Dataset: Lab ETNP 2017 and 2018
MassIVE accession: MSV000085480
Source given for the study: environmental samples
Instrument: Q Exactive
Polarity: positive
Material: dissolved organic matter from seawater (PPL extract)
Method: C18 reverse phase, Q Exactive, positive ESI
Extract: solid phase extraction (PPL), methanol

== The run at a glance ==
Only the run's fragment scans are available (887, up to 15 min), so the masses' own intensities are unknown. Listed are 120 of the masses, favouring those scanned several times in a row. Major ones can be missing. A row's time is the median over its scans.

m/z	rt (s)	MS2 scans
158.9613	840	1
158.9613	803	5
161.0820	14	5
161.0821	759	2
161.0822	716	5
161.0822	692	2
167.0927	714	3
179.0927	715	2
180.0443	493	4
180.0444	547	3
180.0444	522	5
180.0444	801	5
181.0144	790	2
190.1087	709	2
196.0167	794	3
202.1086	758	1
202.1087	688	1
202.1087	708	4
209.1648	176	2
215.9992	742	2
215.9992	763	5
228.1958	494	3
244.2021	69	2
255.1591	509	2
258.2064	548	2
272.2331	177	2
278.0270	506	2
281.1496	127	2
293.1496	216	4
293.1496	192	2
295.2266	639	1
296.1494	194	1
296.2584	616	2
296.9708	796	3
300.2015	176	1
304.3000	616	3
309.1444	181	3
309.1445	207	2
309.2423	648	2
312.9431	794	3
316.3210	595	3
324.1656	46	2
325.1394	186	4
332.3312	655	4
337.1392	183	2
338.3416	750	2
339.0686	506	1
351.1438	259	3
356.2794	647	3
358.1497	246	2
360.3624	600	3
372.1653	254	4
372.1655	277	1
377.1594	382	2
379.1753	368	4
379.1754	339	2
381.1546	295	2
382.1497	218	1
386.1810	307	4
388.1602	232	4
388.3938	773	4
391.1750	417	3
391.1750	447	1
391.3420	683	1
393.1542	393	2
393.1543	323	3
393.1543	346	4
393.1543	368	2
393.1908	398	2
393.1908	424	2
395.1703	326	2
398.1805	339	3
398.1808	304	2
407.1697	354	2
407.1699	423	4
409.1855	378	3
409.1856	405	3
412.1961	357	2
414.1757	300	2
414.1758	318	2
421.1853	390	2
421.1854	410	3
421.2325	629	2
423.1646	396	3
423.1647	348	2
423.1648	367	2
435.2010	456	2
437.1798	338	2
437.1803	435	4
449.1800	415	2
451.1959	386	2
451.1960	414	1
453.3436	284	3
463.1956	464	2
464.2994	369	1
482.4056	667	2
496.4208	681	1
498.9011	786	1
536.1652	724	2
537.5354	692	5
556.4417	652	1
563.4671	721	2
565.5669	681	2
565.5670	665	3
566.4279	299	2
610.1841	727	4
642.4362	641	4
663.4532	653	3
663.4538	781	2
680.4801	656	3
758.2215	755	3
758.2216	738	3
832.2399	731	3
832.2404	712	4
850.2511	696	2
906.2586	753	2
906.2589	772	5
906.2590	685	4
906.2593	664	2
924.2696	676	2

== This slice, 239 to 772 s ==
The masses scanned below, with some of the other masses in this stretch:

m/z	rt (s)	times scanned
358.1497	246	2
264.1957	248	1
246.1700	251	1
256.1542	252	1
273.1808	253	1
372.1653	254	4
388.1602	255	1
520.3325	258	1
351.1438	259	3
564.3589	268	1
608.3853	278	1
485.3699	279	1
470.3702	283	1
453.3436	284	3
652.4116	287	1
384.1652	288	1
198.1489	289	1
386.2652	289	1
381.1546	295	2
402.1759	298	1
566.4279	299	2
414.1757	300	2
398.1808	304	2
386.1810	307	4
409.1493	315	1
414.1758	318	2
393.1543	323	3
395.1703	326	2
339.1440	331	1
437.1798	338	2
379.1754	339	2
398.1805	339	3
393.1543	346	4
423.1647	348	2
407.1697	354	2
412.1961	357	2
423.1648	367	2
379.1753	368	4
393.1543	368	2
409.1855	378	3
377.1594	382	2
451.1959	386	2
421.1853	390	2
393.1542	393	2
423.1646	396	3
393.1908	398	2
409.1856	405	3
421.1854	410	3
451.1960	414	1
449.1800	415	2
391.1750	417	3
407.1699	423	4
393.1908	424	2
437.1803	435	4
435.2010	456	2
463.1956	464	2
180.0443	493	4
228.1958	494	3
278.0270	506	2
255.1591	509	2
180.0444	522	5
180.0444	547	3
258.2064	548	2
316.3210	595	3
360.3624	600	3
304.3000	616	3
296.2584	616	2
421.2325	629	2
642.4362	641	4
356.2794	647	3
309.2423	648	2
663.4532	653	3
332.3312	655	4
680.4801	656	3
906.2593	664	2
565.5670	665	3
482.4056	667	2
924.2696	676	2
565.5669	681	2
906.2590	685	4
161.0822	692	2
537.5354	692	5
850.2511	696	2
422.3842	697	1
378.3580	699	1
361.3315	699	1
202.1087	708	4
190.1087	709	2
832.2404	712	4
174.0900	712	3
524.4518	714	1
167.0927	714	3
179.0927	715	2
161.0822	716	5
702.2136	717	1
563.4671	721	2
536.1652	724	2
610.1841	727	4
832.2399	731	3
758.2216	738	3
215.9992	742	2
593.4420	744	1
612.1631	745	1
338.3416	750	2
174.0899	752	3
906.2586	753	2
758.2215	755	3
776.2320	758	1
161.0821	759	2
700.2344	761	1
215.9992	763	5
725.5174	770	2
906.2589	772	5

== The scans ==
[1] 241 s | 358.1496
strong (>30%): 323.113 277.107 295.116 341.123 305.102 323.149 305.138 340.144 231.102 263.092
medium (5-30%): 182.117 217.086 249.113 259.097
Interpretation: Ion formula C16H24NO8+; adduct and structure open. Estimated probability 1.00.
Peak formulas, by exact mass:
  182.117 = C10H16NO2+
  217.086 = C13H13O3+
  231.102 = C14H15O3+
  249.113 = C14H17O4+
  259.097 = C15H15O4+
  263.092 = C14H15O5+
  277.107 = C15H17O5+
  305.102 = C16H17O6+ (loss of 2 H2O + NH3)
  323.113 = C16H19O7+ (loss of H2O + NH3)
  341.123 = C16H21O8+ (loss of NH3)

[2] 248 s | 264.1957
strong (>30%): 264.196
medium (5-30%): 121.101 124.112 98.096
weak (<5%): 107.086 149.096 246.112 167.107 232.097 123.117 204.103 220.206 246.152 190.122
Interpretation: Ion formula C16H26NO2+; adduct and structure open. Estimated probability 1.00.
Peak formulas, by exact mass:
  98.096 = C6H12N+
  107.086 = C8H11+
  121.101 = C9H13+
  123.117 = C9H15+
  124.112 = C8H14N+
  149.096 = C10H13O+
  167.107 = C10H15O2+ (loss of C6H11N)
  190.122 = C12H16NO+ (loss of C4H10O)
  220.206 = C15H26N+ (loss of CO2)
  264.196 = C16H26NO2+ (precursor)

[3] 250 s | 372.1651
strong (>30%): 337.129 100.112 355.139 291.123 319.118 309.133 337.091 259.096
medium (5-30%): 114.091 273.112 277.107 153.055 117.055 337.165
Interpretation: Ion formula C17H26NO8+; adduct and structure open. Estimated probability 1.00.
Peak formulas, by exact mass:
  117.055 = C5H9O3+
  153.055 = C8H9O3+
  259.096 = C15H15O4+
  273.112 = C16H17O4+
  277.107 = C15H17O5+
  291.123 = C16H19O5+
  309.133 = C16H21O6+ (loss of CH5NO2)
  319.118 = C17H19O6+ (loss of 2 H2O + NH3)
  337.129 = C17H21O7+ (loss of H2O + NH3)
  355.139 = C17H23O8+ (loss of NH3)

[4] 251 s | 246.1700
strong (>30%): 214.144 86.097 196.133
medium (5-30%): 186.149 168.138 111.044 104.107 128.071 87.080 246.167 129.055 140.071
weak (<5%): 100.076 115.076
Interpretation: Ion formula C12H24NO4+; adduct and structure open. Estimated probability 1.00.
Peak formulas, by exact mass:
  86.097 = C5H12N+
  87.080 = C5H11O+
  100.076 = C5H10NO+
  104.107 = C5H14NO+
  111.044 = C6H7O2+
  115.076 = C6H11O2+
  128.071 = C6H10NO2+
  129.055 = C6H9O3+
  168.138 = C10H18NO+ (loss of C2H6O3)
  186.149 = C10H20NO2+ (loss of C2H4O2)
  196.133 = C11H18NO2+
  214.144 = C11H20NO3+ (loss of CH4O)

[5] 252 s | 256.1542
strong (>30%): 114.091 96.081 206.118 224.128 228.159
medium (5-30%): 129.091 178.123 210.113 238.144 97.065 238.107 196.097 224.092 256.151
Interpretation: Ion formula C13H22NO4+; adduct and structure open. Estimated probability 0.99.
Peak formulas, by exact mass:
  96.081 = C6H10N+
  97.065 = C6H9O+
  114.091 = C6H12NO+
  129.091 = C7H13O2+
  178.123 = C11H16NO+ (loss of C2H6O3)
  196.097 = C10H14NO3+ (loss of C3H8O)
  206.118 = C12H16NO2+
  210.113 = C11H16NO3+ (loss of C2H6O)
  224.128 = C12H18NO3+ (loss of CH4O)
  228.159 = C12H22NO3+ (loss of CO)
  238.144 = C13H20NO3+ (loss of H2O)

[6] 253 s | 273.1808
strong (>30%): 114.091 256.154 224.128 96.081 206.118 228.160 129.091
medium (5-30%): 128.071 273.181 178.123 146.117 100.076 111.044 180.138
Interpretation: Ion C13H25N2O4+, likely [M+H]+ of C13H24N2O4; structure open. Estimated probability 0.97.
Peak formulas, by exact mass:
  96.081 = C6H10N+
  100.076 = C5H10NO+
  111.044 = C6H7O2+
  114.091 = C6H12NO+
  128.071 = C6H10NO2+
  129.091 = C7H13O2+
  146.117 = C7H16NO2+
  178.123 = C11H16NO+
  180.138 = C11H18NO+ (loss of C2H7NO3)
  206.118 = C12H16NO2+
  224.128 = C12H18NO3+
  228.160 = C12H22NO3+ (loss of CH3NO)
  256.154 = C13H22NO4+ (loss of NH3)
  273.181 = C13H25N2O4+ (precursor)
Candidates for C13H24N2O4 [M+H]+, with the chance of each:
  COC(=O)CCCCCNC(=O)CCCCC(N)=O (in silico): 0.19
  something else: 0.81

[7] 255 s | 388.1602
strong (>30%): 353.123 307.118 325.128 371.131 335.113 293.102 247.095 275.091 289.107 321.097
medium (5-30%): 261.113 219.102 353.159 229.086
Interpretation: Ion C17H26NO9+, likely [M+NH4]+ of C17H22O9; structure open. Estimated probability 0.96. Likely class: Prenol lipids.
Peak formulas, by exact mass:
  219.102 = C13H15O3+
  229.086 = C14H13O3+
  261.113 = C15H17O4+
  275.091 = C15H15O5+
  289.107 = C16H17O5+
  293.102 = C15H17O6+
  307.118 = C16H19O6+
  321.097 = C16H17O7+
  325.128 = C16H21O7+ (loss of CH5NO2)
  335.113 = C17H19O7+ (loss of 2 H2O + NH3)
  353.123 = C17H21O8+ (loss of H2O + NH3)

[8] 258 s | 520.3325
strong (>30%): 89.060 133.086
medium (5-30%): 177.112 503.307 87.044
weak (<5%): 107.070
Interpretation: Putatively undecaethylene glycol (C22H46O12, [M+NH4]+): OCCOCCOCCOCCOCCOCCOCCOCCOCCOCCOCCO No standard was run, so an isomer is possible.
Peak formulas, by exact mass:
  87.044 = C4H7O2+
  89.060 = C4H9O2+
  133.086 = C6H13O3+
  177.112 = C8H17O4+
  503.307 = C22H47O12+ (loss of NH3)

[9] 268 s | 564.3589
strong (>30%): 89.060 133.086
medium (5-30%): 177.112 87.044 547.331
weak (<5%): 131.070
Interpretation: Level 2: dodecaethylene glycol | C24H50O13 | [M+NH4]+ | OCCOCCOCCOCCOCCOCCOCCOCCOCCOCCOCCOCCO.
Peak formulas, by exact mass:
  87.044 = C4H7O2+
  89.060 = C4H9O2+
  131.070 = C6H11O3+
  133.086 = C6H13O3+
  177.112 = C8H17O4+
  547.331 = C24H51O13+ (loss of NH3)

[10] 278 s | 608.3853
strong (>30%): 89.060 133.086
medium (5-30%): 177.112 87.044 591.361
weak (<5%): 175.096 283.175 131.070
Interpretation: Level 3: C26H54O14 | [M+NH4]+ | HO-PEG13-OH or isomer | OCCOCCOCCOCCOCCOCCOCCOCCOCCOCCOCCOCCOCCO.
Peak formulas, by exact mass:
  87.044 = C4H7O2+
  89.060 = C4H9O2+
  133.086 = C6H13O3+
  177.112 = C8H17O4+

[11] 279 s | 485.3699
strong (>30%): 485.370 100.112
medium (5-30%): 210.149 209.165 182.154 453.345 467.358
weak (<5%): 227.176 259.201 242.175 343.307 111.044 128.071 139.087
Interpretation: Ion C25H49N4O5+, likely [M+H]+ of C25H48N4O5; structure open. Estimated probability 0.97.
Peak formulas, by exact mass:
  100.112 = C6H14N+
  111.044 = C6H7O2+
  128.071 = C6H10NO2+
  139.087 = C7H11N2O+
  182.154 = C11H20NO+
  209.165 = C12H21N2O+
  210.149 = C12H20NO2+
  227.176 = C12H23N2O2+
  242.175 = C13H24NO3+
  259.201 = C13H27N2O3+
  343.307 = C18H39N4O2+
  467.358 = C25H47N4O4+ (loss of H2O)
  485.370 = C25H49N4O5+ (precursor)

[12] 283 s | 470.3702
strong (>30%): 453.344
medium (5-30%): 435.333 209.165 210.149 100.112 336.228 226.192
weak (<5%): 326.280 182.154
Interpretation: Tentatively O=C1CCCCC(=O)NCCCCCCNC(=O)CCCCC(=O)NCCCCCCN1 (C24H44N4O4, [M+NH4]+). Estimated probability 0.68. Likely class: Lactams.
Peak formulas, by exact mass:
  100.112 = C6H14N+
  209.165 = C12H21N2O+
  210.149 = C12H20NO2+
  226.192 = C12H24N3O+
  435.333 = C24H43N4O3+ (loss of H2O + NH3)
  453.344 = C24H45N4O4+ (loss of NH3)
Candidates for C24H44N4O4 [M+NH4]+, with the chance of each:
  O=C1CCCCC(=O)NCCCCCCNC(=O)CCCCC(=O)NCCCCCCN1: 0.68
  something else: 0.32

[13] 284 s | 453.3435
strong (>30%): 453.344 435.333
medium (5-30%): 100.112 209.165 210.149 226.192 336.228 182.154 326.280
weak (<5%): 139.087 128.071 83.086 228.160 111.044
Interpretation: Appears at about the same time as scan 12, and together they fit one molecule, C24H44N4O4, as [M+NH4]+ there and [M+H]+ here. So this ion is probably C24H45N4O4+.
Peak formulas, by exact mass:
  83.086 = C6H11+
  100.112 = C6H14N+
  111.044 = C6H7O2+
  128.071 = C6H10NO2+
  139.087 = C7H11N2O+
  182.154 = C11H20NO+
  209.165 = C12H21N2O+
  210.149 = C12H20NO2+
  226.192 = C12H24N3O+
  228.160 = C12H22NO3+
  326.280 = C18H36N3O2+
  336.228 = C18H30N3O3+
  435.333 = C24H43N4O3+ (loss of H2O)
  453.344 = C24H45N4O4+ (precursor)

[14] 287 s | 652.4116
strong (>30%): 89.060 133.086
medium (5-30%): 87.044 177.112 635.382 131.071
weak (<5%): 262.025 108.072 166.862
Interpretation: [M+NH4]+ of C28H58O15. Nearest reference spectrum HO-PEG14-OH, OCCOCCOCCOCCOCCOCCOCCOCCOCCOCCOCCOCCOCCOCCO; the fit is partial, so an isomer is as likely.
Peak formulas, by exact mass:
  87.044 = C4H7O2+
  89.060 = C4H9O2+
  131.071 = C6H11O3+
  133.086 = C6H13O3+
  177.112 = C8H17O4+

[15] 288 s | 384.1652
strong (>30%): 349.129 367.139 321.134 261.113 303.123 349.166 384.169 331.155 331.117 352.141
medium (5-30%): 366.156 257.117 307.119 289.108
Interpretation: Ion formula C18H26NO8+; adduct and structure open. Estimated probability 1.00.
Peak formulas, by exact mass:
  257.117 = C16H17O3+
  261.113 = C15H17O4+
  289.108 = C16H17O5+
  303.123 = C17H19O5+
  321.134 = C17H21O6+ (loss of CH5NO2)
  331.117 = C18H19O6+ (loss of 2 H2O + NH3)
  349.129 = C18H21O7+ (loss of H2O + NH3)
  366.156 = C18H24NO7+ (loss of H2O)
  367.139 = C18H23O8+ (loss of NH3)
  384.169 = C18H26NO8+ (precursor)

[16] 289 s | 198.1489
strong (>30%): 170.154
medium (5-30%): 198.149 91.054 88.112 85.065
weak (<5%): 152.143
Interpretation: Ion formula C11H20NO2+; adduct and structure open. Estimated probability 1.00.
Peak formulas, by exact mass:
  85.065 = C5H9O+
  88.112 = C5H14N+
  91.054 = C7H7+
  170.154 = C10H20NO+ (loss of CO)
  198.149 = C11H20NO2+ (precursor)

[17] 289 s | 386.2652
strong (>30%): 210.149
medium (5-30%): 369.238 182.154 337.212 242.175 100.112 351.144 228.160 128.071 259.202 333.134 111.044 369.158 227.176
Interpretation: Ion C19H36N3O5+, likely [M+H]+ of C19H35N3O5; structure open. Estimated probability 0.75.
Peak formulas, by exact mass:
  100.112 = C6H14N+
  111.044 = C6H7O2+
  128.071 = C6H10NO2+
  182.154 = C11H20NO+
  210.149 = C12H20NO2+
  227.176 = C12H23N2O2+
  228.160 = C12H22NO3+
  242.175 = C13H24NO3+
  259.202 = C13H27N2O3+
  337.212 = C18H29N2O4+
  369.238 = C19H33N2O5+ (loss of NH3)

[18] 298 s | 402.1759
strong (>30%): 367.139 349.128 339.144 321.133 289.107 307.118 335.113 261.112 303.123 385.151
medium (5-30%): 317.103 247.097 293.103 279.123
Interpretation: Ion C18H28NO9+, likely [M+NH4]+ of C18H24O9; structure open. Estimated probability 0.99.
Peak formulas, by exact mass:
  261.112 = C15H17O4+
  279.123 = C15H19O5+
  289.107 = C16H17O5+
  293.103 = C15H17O6+
  303.123 = C17H19O5+
  307.118 = C16H19O6+
  317.103 = C17H17O6+
  321.133 = C17H21O6+
  335.113 = C17H19O7+
  339.144 = C17H23O7+ (loss of CH5NO2)
  349.128 = C18H21O7+ (loss of 2 H2O + NH3)
  367.139 = C18H23O8+ (loss of H2O + NH3)

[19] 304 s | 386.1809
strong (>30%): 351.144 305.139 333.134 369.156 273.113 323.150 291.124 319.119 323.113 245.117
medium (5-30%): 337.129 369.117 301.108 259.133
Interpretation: Ion C18H28NO8+, likely [M+NH4]+ of C18H24O8; structure open. Estimated probability 0.96.
Peak formulas, by exact mass:
  245.117 = C15H17O3+
  259.133 = C16H19O3+
  291.124 = C16H19O5+
  301.108 = C17H17O5+
  305.139 = C17H21O5+
  319.119 = C17H19O6+
  323.113 = C16H19O7+
  333.134 = C18H21O6+ (loss of 2 H2O + NH3)
  337.129 = C17H21O7+
  351.144 = C18H23O7+ (loss of H2O + NH3)

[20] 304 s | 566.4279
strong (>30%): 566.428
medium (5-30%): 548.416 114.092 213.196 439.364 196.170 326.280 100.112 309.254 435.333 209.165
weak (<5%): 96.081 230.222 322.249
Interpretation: Ion C30H56N5O5+, likely [M+H]+ of C30H55N5O5; structure open. Estimated probability 0.94.
Peak formulas, by exact mass:
  96.081 = C6H10N+
  100.112 = C6H14N+
  114.092 = C6H12NO+
  196.170 = C12H22NO+
  209.165 = C12H21N2O+
  213.196 = C12H25N2O+
  230.222 = C12H28N3O+
  309.254 = C18H33N2O2+
  322.249 = C18H32N3O2+
  326.280 = C18H36N3O2+
  435.333 = C24H43N4O3+
  439.364 = C24H47N4O3+
  548.416 = C30H54N5O4+ (loss of H2O)
  566.428 = C30H56N5O5+ (precursor)

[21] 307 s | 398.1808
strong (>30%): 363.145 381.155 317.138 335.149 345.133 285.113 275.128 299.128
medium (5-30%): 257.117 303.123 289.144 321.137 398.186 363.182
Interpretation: Ion C19H28NO8+, likely [M+NH4]+ of C19H24O8; structure open. Estimated probability 0.96.
Peak formulas, by exact mass:
  257.117 = C16H17O3+
  275.128 = C16H19O4+
  285.113 = C17H17O4+
  289.144 = C17H21O4+
  299.128 = C18H19O4+
  303.123 = C17H19O5+
  317.138 = C18H21O5+
  335.149 = C18H23O6+ (loss of CH5NO2)
  345.133 = C19H21O6+ (loss of 2 H2O + NH3)
  363.145 = C19H23O7+ (loss of H2O + NH3)
  381.155 = C19H25O8+ (loss of NH3)
  398.186 = C19H28NO8+ (precursor)

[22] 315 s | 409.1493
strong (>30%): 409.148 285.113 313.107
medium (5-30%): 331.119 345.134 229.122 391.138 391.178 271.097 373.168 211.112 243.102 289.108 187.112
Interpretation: Ion C20H25O9+, likely [M+H]+ of C20H24O9; structure open. Estimated probability 0.78.
Peak formulas, by exact mass:
  187.112 = C13H15O+
  211.112 = C15H15O+
  229.122 = C15H17O2+
  243.102 = C15H15O3+
  271.097 = C16H15O4+
  285.113 = C17H17O4+
  313.107 = C18H17O5+
  331.119 = C18H19O6+ (loss of C2H6O3)
  345.134 = C19H21O6+ (loss of CH2O2 + H2O)
  391.138 = C20H23O8+ (loss of H2O)
  409.148 = C20H25O9+ (precursor)
Candidates for C20H24O9 [M+H]+, with the chance of each:
  Eurycomanone, C=C1C(O)C2(O)OCC34C(CC5C(C)=CC(=O)C(O)C5(C)C23)OC(=O)C(O)C14O: 0.11
  COC(=O)C(C)C1OC(=O)C=C2C1C(O)C1OC(=O)C3(C)C(O)C4OC4C2(C)C13 (in silico): 0.04
  something else: 0.85

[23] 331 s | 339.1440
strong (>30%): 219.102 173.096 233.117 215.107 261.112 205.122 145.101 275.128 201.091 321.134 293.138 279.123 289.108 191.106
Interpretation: Ion C17H23O7+, likely [M+H]+ of C17H22O7; structure open. Estimated probability 0.94.
Peak formulas, by exact mass:
  145.101 = C11H13+
  173.096 = C12H13O+
  191.106 = C12H15O2+
  201.091 = C13H13O2+
  205.122 = C13H17O2+
  215.107 = C14H15O2+
  219.102 = C13H15O3+
  233.117 = C14H17O3+
  261.112 = C15H17O4+ (loss of C2H6O3)
  275.128 = C16H19O4+ (loss of CH2O2 + H2O)
  279.123 = C15H19O5+ (loss of C2H4O2)
  289.108 = C16H17O5+
  293.138 = C16H21O5+ (loss of CH2O2)
  321.134 = C17H21O6+ (loss of H2O)

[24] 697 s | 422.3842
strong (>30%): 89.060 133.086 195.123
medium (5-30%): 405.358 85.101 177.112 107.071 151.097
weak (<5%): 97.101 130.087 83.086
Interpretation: [M+NH4]+ of C23H48O5; a weak lead is 2-[2-[2-(2-pentadecoxyethoxy)ethoxy]ethoxy]ethanol, CCCCCCCCCCCCCCCOCCOCCOCCOCCO or something close to it. Estimated probability 0.52. Likely class: Organooxygen compounds.
Peak formulas, by exact mass:
  85.101 = C6H13+
  107.071 = C4H11O3+
  151.097 = C6H15O4+
  195.123 = C8H19O5+
  405.358 = C23H49O5+ (loss of NH3)

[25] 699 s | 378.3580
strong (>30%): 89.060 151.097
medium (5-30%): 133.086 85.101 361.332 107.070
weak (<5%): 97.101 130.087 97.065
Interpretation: [M+NH4]+ of C21H44O4; a weak lead is 2-[2-(2-pentadecoxyethoxy)ethoxy]ethanol, CCCCCCCCCCCCCCCOCCOCCOCCO or something close to it. Estimated probability 0.66. Likely class: Organooxygen compounds.
Peak formulas, by exact mass:
  85.101 = C6H13+
  97.101 = C7H13+
  107.070 = C4H11O3+
  151.097 = C6H15O4+
  361.332 = C21H45O4+ (loss of NH3)

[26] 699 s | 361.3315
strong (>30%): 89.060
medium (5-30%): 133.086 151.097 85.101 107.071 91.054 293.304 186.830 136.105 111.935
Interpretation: Comes out with scan 25, and the two masses fit one molecule, C21H44O4, as [M+NH4]+ there and [M+H]+ here. Likely 2-[2-(2-pentadecoxyethoxy)ethoxy]ethanol, CCCCCCCCCCCCCCCOCCOCCOCCO or a close isomer (C21H44O4, [M+H]+). Estimated probability 0.73. Likely class: Organooxygen compounds.
Peak formulas, by exact mass:
  85.101 = C6H13+
  91.054 = C7H7+
  107.071 = C4H11O3+
  151.097 = C6H15O4+

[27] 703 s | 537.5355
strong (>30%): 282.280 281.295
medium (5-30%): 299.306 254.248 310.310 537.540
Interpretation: [M+H]+ of C34H68N2O2; a weak lead is N-[2-(hexadecanoylamino)ethyl]hexadecanamide, CCCCCCCCCCCCCCCC(=O)NCCNC(=O)CCCCCCCCCCCCCCC or something close to it. Estimated probability 0.57.
Peak formulas, by exact mass:
  254.248 = C16H32NO+
  281.295 = C18H37N2+
  282.280 = C18H36NO+
  299.306 = C18H39N2O+
  310.310 = C20H40NO+
  537.540 = C34H69N2O2+ (precursor)

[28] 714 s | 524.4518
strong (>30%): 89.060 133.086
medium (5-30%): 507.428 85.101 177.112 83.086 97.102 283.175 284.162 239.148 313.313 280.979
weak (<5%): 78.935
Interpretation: [M+NH4]+ of C28H58O7; a weak lead is CCCCCCCCCCCCCCCCOCCOCCOCCOCCOCCOCCO or something close to it. Estimated probability 0.56. Likely class: Organooxygen compounds.
Peak formulas, by exact mass:
  83.086 = C6H11+
  85.101 = C6H13+
  97.102 = C7H13+
  239.148 = C10H23O6+
  283.175 = C12H27O7+

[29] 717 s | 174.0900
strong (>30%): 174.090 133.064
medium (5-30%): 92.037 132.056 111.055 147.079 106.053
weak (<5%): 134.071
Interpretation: Low-mass fragments fit 132.056 C7H6N3+. Formula: undetermined. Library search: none.

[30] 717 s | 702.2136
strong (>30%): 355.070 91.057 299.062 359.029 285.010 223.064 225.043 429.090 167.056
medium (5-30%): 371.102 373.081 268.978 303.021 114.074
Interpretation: Likely siloxane background ion. Estimated probability 0.95.

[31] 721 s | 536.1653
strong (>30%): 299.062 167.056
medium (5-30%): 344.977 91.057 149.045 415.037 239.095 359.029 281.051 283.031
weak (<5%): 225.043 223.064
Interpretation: Likely siloxane background ion. Estimated probability 0.95.

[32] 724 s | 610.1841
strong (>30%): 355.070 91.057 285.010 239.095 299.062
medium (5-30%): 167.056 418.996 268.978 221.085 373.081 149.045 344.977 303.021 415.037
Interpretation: Likely siloxane background ion. Estimated probability 0.95.

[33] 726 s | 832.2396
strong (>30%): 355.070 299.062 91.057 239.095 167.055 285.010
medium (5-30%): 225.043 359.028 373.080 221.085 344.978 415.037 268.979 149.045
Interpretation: Likely siloxane background ion. Estimated probability 0.95.

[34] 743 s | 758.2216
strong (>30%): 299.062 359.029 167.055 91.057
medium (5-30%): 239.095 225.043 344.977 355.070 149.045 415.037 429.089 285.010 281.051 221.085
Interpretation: Likely siloxane background ion. Estimated probability 0.95.

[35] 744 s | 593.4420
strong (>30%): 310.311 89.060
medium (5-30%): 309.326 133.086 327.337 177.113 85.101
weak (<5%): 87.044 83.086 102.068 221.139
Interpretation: Low-mass fragments fit 133.086 C6H13O3+, 89.060 C4H9O2+, 85.101 C6H13+. Formula: undetermined. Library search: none.

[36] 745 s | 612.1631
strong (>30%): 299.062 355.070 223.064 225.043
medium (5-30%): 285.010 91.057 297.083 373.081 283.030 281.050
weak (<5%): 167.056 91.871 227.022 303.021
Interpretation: Likely siloxane background ion. Estimated probability 0.95.

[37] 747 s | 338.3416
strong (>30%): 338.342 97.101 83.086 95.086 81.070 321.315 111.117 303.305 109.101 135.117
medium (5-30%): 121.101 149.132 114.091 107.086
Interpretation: Ion C22H44NO+, likely [M+H]+ of C22H43NO; structure open. Estimated probability 0.98.
Peak formulas, by exact mass:
  81.070 = C6H9+
  83.086 = C6H11+
  95.086 = C7H11+
  97.101 = C7H13+
  107.086 = C8H11+
  109.101 = C8H13+
  111.117 = C8H15+
  114.091 = C6H12NO+
  121.101 = C9H13+
  135.117 = C10H15+
  149.132 = C11H17+
  303.305 = C22H39+ (loss of H2O + NH3)
  321.315 = C22H41O+ (loss of NH3)
  338.342 = C22H44NO+ (precursor)

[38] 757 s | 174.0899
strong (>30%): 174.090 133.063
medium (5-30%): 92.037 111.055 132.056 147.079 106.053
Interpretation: Low-mass fragments fit 132.056 C7H6N3+. Formula: undetermined. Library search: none.

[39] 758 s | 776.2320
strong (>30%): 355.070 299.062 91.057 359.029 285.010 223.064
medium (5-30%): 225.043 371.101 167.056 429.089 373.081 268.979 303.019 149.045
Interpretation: Likely siloxane background ion. Estimated probability 0.95.

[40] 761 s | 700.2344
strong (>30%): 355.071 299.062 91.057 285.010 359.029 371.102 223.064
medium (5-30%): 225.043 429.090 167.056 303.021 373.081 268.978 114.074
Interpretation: Likely siloxane background ion. Estimated probability 0.95.

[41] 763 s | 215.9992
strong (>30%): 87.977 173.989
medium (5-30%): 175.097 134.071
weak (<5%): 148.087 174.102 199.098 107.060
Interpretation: Losses from the precursor: C2H2O to 173.989. Formula: undetermined. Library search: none.

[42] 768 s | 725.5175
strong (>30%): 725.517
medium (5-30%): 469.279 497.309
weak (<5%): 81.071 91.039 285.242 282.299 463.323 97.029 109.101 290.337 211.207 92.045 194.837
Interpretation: Low-mass fragments fit 109.101 C8H13+, 97.029 C5H5O2+, 91.039 C3H7O3+. Candidate ion formulas, none certain: C39H74NaO10+, score 0.16. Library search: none.

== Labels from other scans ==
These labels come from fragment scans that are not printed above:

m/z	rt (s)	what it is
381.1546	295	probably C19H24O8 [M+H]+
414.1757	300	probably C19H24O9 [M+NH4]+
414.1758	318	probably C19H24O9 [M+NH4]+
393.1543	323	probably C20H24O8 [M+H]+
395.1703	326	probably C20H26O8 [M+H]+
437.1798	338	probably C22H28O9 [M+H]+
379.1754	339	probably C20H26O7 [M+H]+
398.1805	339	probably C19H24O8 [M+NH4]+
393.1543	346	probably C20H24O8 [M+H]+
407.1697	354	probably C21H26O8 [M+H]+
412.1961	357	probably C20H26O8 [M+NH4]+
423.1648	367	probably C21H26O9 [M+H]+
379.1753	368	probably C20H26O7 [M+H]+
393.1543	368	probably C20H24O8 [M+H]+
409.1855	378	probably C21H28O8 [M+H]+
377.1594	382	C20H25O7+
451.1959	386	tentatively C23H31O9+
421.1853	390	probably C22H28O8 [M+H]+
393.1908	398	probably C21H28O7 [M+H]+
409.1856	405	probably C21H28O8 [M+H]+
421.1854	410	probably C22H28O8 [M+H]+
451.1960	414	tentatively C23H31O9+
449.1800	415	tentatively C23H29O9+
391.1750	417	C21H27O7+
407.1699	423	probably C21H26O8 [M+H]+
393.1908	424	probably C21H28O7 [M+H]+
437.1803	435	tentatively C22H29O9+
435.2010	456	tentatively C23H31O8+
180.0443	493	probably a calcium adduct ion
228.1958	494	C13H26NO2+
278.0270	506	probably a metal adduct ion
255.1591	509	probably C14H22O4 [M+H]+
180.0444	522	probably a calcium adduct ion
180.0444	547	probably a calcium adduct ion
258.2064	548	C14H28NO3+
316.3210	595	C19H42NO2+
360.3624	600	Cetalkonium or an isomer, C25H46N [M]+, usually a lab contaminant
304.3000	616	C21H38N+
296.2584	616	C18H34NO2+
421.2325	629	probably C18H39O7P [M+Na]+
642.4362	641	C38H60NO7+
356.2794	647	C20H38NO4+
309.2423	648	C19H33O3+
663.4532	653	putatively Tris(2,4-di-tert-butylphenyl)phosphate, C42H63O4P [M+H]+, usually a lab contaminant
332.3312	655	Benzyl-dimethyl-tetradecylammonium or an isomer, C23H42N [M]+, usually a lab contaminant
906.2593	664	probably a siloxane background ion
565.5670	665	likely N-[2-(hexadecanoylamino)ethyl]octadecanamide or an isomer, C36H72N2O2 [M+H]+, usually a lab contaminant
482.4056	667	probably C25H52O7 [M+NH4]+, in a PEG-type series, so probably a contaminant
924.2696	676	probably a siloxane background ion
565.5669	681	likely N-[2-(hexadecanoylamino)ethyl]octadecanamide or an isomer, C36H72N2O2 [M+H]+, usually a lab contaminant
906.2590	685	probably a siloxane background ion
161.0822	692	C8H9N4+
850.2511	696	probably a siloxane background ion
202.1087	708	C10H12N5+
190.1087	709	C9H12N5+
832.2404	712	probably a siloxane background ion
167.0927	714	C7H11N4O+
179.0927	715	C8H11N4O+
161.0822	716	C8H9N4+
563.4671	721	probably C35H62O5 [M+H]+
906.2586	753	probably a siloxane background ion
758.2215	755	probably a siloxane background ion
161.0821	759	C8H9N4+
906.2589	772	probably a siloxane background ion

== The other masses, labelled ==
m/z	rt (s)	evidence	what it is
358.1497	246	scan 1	C16H24NO8+
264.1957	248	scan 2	C16H26NO2+
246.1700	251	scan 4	C12H24NO4+
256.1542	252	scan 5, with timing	probably [M+H-NH3]+ of the molecule that gives 273.1808 (C13H24N2O4)
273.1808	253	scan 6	probably C13H24N2O4 [M+H]+
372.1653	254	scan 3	C17H26NO8+
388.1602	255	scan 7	probably C17H22O9 [M+NH4]+
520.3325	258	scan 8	putatively undecaethylene glycol, C22H46O12 [M+NH4]+, usually a lab contaminant
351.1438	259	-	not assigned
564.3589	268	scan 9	putatively dodecaethylene glycol, C24H50O13 [M+NH4]+, usually a lab contaminant
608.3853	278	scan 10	tentatively HO-PEG13-OH or an isomer, C26H54O14 [M+NH4]+, usually a lab contaminant
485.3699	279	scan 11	probably C25H48N4O5 [M+H]+
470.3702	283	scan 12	tentatively O=C1CCCCC(=O)NCCCCCCNC(=O)CCCCC(=O)NCCCCCCN1, C24H44N4O4 [M+NH4]+, usually a lab contaminant
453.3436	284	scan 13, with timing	probably [M+H]+ of the molecule that gives 470.3702 (tentatively O=C1CCCCC(=O)NCCCCCCNC(=O)CCCCC(=O)NCCCCCCN1), usually a lab contaminant
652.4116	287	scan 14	tentatively HO-PEG14-OH or an isomer, C28H58O15 [M+NH4]+, usually a lab contaminant
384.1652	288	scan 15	C18H26NO8+
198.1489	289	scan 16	C11H20NO2+
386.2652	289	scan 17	probably C19H35N3O5 [M+H]+
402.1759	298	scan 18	probably C18H24O9 [M+NH4]+
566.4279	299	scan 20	probably C30H55N5O5 [M+H]+
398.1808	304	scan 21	probably C19H24O8 [M+NH4]+
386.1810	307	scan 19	probably C18H24O8 [M+NH4]+
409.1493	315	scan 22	probably C20H24O9 [M+H]+
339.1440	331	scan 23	probably C17H22O7 [M+H]+
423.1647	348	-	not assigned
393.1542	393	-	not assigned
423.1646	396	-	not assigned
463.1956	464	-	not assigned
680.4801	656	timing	probably [M+NH4]+ of the molecule that gives 663.4532 (putatively Tris(2,4-di-tert-butylphenyl)phosphate), usually a lab contaminant
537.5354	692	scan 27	tentatively N-[2-(hexadecanoylamino)ethyl]hexadecanamide or an isomer, C34H68N2O2 [M+H]+, usually a lab contaminant
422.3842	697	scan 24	tentatively 2-[2-[2-(2-pentadecoxyethoxy)ethoxy]ethoxy]ethanol or an isomer, C23H48O5 [M+NH4]+, usually a lab contaminant
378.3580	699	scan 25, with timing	probably [M+NH4]+ of the molecule that gives 361.3315 (likely 2-[2-(2-pentadecoxyethoxy)ethoxy]ethanol or an isomer), usually a lab contaminant
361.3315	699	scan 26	likely 2-[2-(2-pentadecoxyethoxy)ethoxy]ethanol or an isomer, C21H44O4 [M+H]+, usually a lab contaminant
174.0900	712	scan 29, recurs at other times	not assigned (perhaps background, or a peak's tail)
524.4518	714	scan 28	tentatively CCCCCCCCCCCCCCCCOCCOCCOCCOCCOCCOCCO or an isomer, C28H58O7 [M+NH4]+, usually a lab contaminant
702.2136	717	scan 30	probably a siloxane background ion
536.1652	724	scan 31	probably a siloxane background ion
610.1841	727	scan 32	probably a siloxane background ion
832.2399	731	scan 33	probably a siloxane background ion
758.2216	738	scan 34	probably a siloxane background ion
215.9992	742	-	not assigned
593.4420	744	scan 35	not assigned
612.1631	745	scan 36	probably a siloxane background ion
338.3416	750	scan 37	probably C22H43NO [M+H]+
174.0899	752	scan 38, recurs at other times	not assigned (perhaps background, or a peak's tail)
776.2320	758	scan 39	probably a siloxane background ion
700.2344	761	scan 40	probably a siloxane background ion
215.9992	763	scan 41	not assigned
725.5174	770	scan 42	not assigned

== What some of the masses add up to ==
- At 253 s, 2 masses probably come from one molecule, C13H24N2O4: 273.1808 [M+H]+ and 256.1542 [M+H-NH3]+.
- At 283 s, 2 masses probably come from one molecule, tentatively O=C1CCCCC(=O)NCCCCCCNC(=O)CCCCC(=O)NCCCCCCN1 (C24H44N4O4), usually a lab contaminant: 470.3702 [M+NH4]+ and 453.3436 [M+H]+.
- At 653 s, 2 masses probably come from one molecule, putatively Tris(2,4-di-tert-butylphenyl)phosphate (C42H63O4P), usually a lab contaminant: 663.4532 [M+H]+ and 680.4801 [M+NH4]+.
- At 699 s, 2 masses probably come from one molecule, likely 2-[2-(2-pentadecoxyethoxy)ethoxy]ethanol or an isomer (C21H44O4), usually a lab contaminant: 361.3315 [M+H]+ and 378.3580 [M+NH4]+.